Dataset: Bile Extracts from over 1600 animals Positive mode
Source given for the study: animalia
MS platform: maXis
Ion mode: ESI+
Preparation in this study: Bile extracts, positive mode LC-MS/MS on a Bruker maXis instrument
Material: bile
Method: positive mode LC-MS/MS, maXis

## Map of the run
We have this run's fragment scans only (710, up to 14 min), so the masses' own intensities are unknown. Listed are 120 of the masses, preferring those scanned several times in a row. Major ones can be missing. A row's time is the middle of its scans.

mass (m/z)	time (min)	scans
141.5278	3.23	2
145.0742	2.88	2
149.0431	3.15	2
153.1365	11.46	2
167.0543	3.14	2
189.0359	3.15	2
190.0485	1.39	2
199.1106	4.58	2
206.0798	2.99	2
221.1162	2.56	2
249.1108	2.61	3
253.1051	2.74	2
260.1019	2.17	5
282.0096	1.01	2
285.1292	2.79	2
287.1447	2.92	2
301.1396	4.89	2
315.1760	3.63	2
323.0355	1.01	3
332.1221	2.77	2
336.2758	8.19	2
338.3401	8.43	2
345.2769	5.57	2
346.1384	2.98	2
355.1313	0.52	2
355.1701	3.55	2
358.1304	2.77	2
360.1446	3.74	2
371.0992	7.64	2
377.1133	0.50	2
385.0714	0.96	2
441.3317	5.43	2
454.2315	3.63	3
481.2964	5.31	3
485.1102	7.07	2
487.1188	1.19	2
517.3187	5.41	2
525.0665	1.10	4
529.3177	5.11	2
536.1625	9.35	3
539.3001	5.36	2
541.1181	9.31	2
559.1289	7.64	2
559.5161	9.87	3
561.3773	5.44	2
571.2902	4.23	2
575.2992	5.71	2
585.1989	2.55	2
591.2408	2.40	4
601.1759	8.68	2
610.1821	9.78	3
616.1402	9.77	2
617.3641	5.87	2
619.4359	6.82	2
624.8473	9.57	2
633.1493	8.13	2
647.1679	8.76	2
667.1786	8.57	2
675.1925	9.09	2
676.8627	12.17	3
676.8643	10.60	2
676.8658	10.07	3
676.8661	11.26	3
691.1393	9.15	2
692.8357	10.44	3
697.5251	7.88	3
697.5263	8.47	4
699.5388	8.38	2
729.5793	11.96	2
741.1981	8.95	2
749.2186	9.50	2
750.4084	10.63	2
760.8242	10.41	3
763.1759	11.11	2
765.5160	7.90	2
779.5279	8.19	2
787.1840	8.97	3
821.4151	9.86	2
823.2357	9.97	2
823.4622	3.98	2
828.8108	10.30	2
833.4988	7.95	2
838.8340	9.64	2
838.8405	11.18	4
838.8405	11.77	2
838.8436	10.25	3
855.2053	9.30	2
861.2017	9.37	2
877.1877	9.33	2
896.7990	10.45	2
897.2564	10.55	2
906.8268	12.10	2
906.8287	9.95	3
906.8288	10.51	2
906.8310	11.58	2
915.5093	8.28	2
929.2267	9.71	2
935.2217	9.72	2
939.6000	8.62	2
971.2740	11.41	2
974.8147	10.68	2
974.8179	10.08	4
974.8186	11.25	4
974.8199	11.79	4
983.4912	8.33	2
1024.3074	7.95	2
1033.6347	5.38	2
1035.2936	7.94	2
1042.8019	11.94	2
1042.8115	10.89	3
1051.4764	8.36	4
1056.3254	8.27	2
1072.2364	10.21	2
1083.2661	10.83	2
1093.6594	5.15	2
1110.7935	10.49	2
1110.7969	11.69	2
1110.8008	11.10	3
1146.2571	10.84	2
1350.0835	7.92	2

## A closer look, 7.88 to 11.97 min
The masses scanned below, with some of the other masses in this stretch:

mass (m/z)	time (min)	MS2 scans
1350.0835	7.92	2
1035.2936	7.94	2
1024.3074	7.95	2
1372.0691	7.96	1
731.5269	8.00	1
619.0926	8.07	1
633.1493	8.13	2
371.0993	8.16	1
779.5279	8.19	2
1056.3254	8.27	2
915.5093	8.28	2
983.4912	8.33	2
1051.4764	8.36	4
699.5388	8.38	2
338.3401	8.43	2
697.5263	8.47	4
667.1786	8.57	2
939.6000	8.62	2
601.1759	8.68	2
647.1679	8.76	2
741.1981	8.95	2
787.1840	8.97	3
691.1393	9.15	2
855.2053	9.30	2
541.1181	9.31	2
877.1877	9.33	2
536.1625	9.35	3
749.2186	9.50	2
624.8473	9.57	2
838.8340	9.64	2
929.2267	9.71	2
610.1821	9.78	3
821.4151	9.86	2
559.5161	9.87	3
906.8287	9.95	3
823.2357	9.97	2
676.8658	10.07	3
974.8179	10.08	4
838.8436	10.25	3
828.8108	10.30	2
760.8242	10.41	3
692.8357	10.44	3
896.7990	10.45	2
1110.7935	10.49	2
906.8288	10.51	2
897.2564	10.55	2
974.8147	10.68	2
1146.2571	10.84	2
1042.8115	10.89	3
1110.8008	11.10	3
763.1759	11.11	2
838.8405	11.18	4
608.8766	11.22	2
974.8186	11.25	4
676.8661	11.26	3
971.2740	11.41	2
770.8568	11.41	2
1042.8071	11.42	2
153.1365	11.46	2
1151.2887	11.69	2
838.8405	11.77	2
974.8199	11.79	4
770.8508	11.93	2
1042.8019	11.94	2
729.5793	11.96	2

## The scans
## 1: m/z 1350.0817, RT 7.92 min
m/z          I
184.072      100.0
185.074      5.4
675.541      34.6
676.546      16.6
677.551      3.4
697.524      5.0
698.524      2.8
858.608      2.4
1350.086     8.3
Tentative composition C74H151N4O12P2+.

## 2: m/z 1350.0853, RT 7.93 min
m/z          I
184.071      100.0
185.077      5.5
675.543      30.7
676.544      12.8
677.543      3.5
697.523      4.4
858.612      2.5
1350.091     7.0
Tentative composition C74H151N4O12P2+.

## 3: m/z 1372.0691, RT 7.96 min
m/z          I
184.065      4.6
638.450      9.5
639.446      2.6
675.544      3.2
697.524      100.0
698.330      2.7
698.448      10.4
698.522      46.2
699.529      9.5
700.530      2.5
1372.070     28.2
Tentative composition C74H150N4NaO12P2+. This ion alone may not settle the call. Much of the strong signal is not assigned to this ion.

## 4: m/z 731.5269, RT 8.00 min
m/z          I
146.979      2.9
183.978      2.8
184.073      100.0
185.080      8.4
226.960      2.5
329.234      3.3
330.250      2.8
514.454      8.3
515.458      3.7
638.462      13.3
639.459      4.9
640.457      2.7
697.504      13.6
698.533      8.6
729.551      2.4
Tentative composition C39H76N2O8P+. This ion alone may not settle the call.
Annotated peaks: 184.073 C5H15NO4P+; 185.080 C9H13O4+

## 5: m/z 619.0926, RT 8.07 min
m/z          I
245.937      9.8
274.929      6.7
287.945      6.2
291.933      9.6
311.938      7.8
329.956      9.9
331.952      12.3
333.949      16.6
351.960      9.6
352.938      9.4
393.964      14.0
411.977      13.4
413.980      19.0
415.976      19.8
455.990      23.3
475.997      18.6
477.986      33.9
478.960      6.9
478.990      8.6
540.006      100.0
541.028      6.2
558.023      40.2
Reads as inorganic or metal-containing ion. This scan alone may not settle the call.

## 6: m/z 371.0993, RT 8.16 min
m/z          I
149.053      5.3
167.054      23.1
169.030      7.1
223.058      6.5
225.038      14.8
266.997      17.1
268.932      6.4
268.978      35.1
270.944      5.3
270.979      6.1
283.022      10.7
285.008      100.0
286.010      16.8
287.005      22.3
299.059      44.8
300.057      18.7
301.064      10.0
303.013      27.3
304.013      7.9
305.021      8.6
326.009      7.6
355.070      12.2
Reads as siloxane background ion.

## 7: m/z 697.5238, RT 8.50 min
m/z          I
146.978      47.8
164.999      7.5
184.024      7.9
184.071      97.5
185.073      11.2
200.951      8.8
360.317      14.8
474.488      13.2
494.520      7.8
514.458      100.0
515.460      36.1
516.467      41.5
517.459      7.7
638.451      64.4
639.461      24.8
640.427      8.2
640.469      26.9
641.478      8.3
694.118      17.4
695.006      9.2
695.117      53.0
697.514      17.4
Tentative composition C37H75N2NaO6P+.
Annotated peaks: 638.451 C34H66NNaO6P+ (C3H9N lost); 640.469 C34H68NNaO6P+ (C3H7N lost)

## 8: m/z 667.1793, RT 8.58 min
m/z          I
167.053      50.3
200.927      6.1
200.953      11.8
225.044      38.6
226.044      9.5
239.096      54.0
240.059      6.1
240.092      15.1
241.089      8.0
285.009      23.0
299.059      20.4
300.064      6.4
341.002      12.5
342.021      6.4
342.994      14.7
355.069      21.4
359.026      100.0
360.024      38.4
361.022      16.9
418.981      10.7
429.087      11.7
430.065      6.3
Reads as siloxane background ion.

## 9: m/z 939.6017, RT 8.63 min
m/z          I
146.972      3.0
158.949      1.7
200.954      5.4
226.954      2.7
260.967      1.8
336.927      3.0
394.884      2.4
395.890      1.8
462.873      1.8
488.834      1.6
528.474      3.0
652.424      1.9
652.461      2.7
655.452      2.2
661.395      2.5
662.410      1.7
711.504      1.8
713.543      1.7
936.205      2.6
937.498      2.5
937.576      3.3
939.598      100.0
Tentative composition C51H88O13P+. This scan alone may not settle the call.

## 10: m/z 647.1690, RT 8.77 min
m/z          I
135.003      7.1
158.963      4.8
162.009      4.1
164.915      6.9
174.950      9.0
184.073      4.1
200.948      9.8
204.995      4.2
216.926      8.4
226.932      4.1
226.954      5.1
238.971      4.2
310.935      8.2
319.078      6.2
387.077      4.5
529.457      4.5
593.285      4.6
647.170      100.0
Reads as siloxane background ion. This scan alone may not settle the call.

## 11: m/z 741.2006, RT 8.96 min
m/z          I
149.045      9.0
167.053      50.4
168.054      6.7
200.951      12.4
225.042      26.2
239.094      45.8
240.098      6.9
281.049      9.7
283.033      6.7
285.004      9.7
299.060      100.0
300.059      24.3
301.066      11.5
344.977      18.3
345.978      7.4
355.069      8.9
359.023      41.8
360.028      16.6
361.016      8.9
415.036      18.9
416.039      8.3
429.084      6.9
Reads as siloxane background ion.

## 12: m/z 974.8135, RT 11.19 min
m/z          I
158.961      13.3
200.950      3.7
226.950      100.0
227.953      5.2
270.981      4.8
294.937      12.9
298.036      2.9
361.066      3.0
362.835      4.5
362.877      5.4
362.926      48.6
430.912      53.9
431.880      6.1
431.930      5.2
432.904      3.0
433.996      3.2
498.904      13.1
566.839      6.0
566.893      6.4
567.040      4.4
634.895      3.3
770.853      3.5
Tentative composition C63H108NO6+. This scan alone may not settle the call. Much of the strong signal is not assigned to this ion.

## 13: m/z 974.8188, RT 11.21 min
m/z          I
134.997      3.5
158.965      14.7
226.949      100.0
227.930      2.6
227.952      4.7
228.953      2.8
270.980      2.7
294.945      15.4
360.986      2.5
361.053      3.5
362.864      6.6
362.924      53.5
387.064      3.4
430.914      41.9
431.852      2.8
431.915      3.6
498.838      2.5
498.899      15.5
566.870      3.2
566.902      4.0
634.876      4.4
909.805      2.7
Reads as salt cluster ion.

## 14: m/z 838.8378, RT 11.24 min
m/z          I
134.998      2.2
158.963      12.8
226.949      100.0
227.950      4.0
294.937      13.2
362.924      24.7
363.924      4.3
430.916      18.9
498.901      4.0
Reads as salt cluster ion.

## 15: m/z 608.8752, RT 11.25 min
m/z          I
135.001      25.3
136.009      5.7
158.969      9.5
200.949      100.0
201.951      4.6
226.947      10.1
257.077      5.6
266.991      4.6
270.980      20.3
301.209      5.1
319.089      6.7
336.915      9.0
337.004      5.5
Reads as inorganic or metal-containing ion.

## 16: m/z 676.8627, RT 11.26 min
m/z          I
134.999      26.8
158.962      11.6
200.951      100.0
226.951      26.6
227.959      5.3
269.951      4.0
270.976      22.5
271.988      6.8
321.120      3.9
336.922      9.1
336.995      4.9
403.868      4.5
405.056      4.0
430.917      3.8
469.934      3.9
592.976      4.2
Reads as inorganic or metal-containing ion.

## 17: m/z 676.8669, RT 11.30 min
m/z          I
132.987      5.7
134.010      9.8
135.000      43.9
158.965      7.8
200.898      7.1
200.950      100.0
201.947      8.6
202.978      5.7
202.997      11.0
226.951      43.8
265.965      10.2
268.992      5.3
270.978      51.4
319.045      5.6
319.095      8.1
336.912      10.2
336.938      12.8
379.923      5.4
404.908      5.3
Reads as inorganic or metal-containing ion.

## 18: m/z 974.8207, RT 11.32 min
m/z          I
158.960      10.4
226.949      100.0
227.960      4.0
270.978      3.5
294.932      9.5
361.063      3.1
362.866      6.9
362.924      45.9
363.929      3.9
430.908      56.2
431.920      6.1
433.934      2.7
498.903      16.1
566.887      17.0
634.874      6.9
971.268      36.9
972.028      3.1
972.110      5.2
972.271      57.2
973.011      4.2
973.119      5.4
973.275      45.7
Tentative composition C63H108NO6+. This scan alone may not settle the call. Much of the strong signal is not assigned to this ion.

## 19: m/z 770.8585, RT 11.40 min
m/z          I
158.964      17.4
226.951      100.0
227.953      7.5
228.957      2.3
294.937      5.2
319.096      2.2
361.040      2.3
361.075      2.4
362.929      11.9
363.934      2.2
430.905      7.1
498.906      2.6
Likely salt cluster ion: C11H7O18F6Na10+.

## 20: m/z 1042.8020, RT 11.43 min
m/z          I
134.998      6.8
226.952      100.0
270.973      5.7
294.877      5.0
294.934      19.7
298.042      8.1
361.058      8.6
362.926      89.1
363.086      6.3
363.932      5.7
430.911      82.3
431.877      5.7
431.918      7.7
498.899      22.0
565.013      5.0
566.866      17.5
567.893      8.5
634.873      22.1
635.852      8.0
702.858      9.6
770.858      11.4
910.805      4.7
Reads as salt cluster ion.

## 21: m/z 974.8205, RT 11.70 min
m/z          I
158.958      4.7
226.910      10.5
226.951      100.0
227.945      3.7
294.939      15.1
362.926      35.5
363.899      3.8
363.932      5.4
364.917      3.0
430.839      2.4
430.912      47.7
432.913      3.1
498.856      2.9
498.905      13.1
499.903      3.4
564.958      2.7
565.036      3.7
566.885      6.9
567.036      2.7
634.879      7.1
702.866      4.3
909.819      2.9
Tentative composition C63H108NO6+. This scan alone may not settle the call. Much of the strong signal is not assigned to this ion.

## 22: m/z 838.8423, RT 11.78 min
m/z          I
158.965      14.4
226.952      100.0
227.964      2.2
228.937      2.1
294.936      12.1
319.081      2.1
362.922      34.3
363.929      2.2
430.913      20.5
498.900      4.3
Reads as salt cluster ion.

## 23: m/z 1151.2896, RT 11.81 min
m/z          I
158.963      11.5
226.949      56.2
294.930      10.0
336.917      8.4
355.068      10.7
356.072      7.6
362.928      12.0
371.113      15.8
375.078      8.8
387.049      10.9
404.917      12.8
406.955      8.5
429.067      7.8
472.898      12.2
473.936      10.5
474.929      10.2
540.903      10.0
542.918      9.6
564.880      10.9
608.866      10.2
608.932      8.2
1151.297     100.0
Reads as siloxane background ion. This scan alone may not settle the call.

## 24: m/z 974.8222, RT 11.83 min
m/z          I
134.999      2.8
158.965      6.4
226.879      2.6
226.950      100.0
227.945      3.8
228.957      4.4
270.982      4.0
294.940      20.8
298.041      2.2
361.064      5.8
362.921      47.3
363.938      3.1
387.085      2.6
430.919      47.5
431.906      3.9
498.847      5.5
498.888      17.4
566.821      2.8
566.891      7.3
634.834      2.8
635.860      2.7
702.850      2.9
Likely salt cluster ion: C14H14O28Na15+.

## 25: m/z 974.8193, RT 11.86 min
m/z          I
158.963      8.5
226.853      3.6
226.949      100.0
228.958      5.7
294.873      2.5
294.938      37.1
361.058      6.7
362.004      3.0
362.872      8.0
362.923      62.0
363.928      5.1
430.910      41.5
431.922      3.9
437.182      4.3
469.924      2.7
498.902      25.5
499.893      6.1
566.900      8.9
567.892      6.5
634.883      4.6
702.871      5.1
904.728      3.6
Reads as salt cluster ion.

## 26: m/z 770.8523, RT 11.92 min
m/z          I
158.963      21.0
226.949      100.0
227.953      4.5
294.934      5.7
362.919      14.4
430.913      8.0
Reads as salt cluster ion. This scan alone may not settle the call.

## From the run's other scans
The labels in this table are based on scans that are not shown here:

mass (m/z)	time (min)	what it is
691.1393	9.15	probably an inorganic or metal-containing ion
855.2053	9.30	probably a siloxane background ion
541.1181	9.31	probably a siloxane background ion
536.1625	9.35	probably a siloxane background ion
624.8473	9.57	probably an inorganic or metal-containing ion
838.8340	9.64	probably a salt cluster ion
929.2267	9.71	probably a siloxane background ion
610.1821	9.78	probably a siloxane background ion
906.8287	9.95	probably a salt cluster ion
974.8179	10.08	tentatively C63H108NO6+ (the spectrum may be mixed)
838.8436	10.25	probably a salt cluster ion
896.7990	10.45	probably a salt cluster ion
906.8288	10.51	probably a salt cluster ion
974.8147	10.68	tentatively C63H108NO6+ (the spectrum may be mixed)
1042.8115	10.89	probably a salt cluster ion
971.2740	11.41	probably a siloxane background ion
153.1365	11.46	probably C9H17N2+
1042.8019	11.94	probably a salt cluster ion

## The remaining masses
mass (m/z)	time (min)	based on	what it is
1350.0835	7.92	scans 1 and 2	tentatively C74H151N4O12P2+
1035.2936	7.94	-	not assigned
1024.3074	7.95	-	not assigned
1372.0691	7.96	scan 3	tentatively C74H150N4NaO12P2+ (the spectrum may be mixed)
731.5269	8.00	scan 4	tentatively C39H76N2O8P+
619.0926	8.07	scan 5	probably an inorganic or metal-containing ion
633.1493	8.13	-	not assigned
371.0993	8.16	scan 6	probably a siloxane background ion
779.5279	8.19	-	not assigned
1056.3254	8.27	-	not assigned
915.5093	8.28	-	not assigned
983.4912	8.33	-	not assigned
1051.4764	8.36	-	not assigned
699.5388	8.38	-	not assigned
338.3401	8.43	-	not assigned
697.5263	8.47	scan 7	tentatively C37H75N2NaO6P+
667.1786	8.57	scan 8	probably a siloxane background ion
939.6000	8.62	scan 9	tentatively C51H88O13P+
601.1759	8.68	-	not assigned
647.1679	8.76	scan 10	probably a siloxane background ion
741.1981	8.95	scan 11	probably a siloxane background ion
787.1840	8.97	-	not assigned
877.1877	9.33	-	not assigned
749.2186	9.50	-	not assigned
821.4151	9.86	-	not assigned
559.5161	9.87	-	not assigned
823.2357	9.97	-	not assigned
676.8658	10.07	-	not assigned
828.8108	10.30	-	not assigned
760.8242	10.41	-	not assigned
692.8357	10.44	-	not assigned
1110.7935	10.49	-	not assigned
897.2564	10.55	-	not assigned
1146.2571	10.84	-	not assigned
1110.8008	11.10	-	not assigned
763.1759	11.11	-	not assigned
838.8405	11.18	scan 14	probably a salt cluster ion
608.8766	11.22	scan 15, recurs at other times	probably an inorganic or metal-containing ion (perhaps background, or a peak's tail)
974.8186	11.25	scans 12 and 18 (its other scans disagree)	tentatively C63H108NO6+ (the spectrum may be mixed)
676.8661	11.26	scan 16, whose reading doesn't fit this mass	not assigned
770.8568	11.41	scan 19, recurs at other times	probably a salt cluster ion (perhaps background, or a peak's tail)
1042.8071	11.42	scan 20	probably a salt cluster ion
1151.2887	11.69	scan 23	probably a siloxane background ion
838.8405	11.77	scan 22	probably a salt cluster ion
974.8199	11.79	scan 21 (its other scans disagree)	tentatively C63H108NO6+ (the spectrum may be mixed)
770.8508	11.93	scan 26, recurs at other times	probably a salt cluster ion (perhaps background, or a peak's tail)
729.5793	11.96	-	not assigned